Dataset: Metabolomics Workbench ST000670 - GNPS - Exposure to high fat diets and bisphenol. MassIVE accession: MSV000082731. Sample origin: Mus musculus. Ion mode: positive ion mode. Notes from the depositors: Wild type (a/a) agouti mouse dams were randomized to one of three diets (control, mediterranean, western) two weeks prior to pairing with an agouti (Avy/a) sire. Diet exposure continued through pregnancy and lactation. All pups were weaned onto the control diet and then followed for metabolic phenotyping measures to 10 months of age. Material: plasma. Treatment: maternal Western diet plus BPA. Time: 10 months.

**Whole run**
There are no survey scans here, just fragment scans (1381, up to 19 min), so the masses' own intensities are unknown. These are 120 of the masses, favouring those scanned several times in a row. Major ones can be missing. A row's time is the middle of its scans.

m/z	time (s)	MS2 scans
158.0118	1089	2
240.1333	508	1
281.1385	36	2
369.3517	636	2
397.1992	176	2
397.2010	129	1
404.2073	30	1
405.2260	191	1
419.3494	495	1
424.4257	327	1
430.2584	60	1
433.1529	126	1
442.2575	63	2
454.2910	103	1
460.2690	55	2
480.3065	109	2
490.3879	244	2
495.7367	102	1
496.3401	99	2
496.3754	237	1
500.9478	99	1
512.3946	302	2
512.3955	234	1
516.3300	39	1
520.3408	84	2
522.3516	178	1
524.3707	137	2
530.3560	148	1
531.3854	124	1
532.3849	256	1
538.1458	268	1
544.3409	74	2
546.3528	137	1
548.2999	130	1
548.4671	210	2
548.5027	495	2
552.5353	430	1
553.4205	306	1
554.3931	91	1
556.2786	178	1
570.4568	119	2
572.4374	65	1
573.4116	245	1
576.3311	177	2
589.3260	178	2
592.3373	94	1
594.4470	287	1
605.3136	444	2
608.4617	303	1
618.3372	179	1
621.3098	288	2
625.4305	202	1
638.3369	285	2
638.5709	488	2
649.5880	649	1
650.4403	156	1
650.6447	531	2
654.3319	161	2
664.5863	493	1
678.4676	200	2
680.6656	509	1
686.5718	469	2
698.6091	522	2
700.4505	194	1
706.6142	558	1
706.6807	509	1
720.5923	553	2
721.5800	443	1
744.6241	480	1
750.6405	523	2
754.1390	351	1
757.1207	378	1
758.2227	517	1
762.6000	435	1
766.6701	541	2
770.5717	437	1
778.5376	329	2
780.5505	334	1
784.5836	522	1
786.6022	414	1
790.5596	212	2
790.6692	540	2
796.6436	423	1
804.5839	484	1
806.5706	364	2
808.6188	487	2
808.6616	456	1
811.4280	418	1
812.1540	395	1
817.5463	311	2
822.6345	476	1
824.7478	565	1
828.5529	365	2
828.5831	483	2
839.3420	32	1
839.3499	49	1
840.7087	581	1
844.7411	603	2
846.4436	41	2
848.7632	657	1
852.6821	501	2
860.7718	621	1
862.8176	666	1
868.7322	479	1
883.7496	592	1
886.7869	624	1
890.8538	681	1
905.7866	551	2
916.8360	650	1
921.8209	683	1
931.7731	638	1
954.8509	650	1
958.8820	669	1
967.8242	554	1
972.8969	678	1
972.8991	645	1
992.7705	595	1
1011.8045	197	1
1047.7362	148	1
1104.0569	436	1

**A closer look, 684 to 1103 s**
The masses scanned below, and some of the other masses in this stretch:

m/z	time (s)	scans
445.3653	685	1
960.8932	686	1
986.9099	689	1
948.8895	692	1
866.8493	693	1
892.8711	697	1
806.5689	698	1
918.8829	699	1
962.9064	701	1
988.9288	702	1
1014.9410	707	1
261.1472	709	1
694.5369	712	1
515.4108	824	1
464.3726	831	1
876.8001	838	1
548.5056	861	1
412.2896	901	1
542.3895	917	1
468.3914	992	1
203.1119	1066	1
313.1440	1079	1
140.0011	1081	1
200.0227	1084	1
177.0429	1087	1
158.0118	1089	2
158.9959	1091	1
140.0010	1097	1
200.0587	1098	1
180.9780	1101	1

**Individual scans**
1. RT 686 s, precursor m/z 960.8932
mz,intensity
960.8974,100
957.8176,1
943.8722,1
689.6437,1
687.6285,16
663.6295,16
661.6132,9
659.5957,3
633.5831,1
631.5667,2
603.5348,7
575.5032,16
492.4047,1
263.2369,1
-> Lipid: TG 58:2 (C61H114O6, [M+NH4]+). Only the total of carbons and double bonds is known.

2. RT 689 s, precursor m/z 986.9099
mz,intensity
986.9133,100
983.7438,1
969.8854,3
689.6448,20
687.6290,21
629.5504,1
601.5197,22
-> Lipid: TG 60:3 (C63H116O6, [M+NH4]+). Only the total of carbons and double bonds is known.

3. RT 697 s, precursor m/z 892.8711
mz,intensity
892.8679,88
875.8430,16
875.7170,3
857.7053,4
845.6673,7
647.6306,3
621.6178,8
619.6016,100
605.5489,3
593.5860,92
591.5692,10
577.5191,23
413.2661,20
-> Best ion formula, uncertain: C57H114NO5+.

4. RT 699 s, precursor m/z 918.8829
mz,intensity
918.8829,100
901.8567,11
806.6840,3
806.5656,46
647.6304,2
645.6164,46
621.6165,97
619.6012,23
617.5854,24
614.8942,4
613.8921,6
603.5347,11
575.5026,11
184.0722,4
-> Best ion formula, uncertain: C59H116NO5+.

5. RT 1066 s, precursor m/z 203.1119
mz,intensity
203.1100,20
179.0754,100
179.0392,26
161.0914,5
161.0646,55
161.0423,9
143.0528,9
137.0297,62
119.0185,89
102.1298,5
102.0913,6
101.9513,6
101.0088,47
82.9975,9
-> Reads as magnesium adduct ion (MgC8H19O4+). A better scan would help confirm this.

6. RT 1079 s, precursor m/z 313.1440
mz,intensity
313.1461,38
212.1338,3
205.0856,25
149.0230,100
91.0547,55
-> [M+H]+ of C19H20O4; probably Benzyl butyl phthalate, CCCCOC(=O)c1ccccc1C(=O)OCc1ccccc1 or a near isomer. Likely class: Benzene and substituted derivatives.
Candidates for C19H20O4 [M+H]+, with the chance of each:
- Benzyl butyl phthalate, CCCCOC(=O)c1ccccc1C(=O)OCc1ccccc1 (45%)
- other (55%)

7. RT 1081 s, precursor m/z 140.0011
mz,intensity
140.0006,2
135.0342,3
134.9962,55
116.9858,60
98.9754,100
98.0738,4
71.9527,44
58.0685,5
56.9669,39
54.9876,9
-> Reads as inorganic or metal-containing ion.

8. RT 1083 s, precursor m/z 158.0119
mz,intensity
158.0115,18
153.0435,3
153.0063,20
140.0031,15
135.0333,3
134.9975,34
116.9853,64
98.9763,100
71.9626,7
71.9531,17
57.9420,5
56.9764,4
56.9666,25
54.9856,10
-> Reads as calcium adduct ion (CaC4H8NO3+).

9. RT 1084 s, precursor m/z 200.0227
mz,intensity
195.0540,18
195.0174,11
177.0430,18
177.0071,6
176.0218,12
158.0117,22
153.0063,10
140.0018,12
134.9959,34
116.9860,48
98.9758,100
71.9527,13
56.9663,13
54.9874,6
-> Reads as calcium adduct ion (CaC6H10NO4+).

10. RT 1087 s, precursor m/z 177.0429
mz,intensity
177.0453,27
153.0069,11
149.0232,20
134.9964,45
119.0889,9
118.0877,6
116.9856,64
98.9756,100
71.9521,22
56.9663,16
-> Reads as calcium adduct ion (CaC5H13O4+). A better scan would help confirm this.

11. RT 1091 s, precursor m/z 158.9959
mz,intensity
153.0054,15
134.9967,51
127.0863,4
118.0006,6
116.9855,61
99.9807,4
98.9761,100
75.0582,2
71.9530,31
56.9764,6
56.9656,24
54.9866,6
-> Reads as inorganic or metal-containing ion.

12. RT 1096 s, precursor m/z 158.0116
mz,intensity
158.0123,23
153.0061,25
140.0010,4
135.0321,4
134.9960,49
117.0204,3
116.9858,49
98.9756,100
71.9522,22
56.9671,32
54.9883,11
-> Reads as inorganic or metal-containing ion.

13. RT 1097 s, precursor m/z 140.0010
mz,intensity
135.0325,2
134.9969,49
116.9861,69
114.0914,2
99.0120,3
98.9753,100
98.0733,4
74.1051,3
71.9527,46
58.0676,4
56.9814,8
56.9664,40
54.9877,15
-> Reads as inorganic or metal-containing ion.

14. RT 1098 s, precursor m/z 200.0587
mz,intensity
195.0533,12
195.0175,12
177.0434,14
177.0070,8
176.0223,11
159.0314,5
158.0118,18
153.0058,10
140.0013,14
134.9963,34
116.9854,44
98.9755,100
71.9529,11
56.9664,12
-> Reads as calcium adduct ion (CaC7H14NO3+).

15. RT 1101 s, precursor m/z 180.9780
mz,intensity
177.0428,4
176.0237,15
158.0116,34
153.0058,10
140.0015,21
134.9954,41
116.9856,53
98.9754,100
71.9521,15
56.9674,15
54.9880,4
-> Reads as calcium adduct ion (CaC4H6O4Na+).

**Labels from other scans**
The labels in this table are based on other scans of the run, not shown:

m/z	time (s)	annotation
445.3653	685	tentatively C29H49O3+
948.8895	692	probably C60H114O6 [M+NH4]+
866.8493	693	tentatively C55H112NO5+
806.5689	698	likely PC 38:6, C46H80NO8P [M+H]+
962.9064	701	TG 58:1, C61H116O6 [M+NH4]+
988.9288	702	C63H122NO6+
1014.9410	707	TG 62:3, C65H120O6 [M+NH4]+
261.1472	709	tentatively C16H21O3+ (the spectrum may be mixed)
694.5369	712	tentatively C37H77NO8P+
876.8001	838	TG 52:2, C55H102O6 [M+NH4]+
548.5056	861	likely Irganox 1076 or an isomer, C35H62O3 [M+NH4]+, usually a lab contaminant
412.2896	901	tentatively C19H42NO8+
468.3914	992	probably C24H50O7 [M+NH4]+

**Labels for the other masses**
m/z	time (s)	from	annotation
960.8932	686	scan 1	TG 58:2, C61H114O6 [M+NH4]+
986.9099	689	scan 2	TG 60:3, C63H116O6 [M+NH4]+
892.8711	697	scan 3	tentatively C57H114NO5+
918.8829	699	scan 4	tentatively C59H116NO5+
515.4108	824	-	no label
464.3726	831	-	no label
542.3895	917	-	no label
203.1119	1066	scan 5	probably a magnesium adduct ion
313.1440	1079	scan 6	likely Benzyl butyl phthalate or an isomer, C19H20O4 [M+H]+, usually a lab contaminant
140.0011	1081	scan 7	probably an inorganic or metal-containing ion
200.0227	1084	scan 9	probably a calcium adduct ion
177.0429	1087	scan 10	probably a calcium adduct ion
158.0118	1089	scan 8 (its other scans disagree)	probably a calcium adduct ion
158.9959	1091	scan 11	probably an inorganic or metal-containing ion
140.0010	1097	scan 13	probably an inorganic or metal-containing ion
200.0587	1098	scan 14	probably a calcium adduct ion
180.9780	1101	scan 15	probably a calcium adduct ion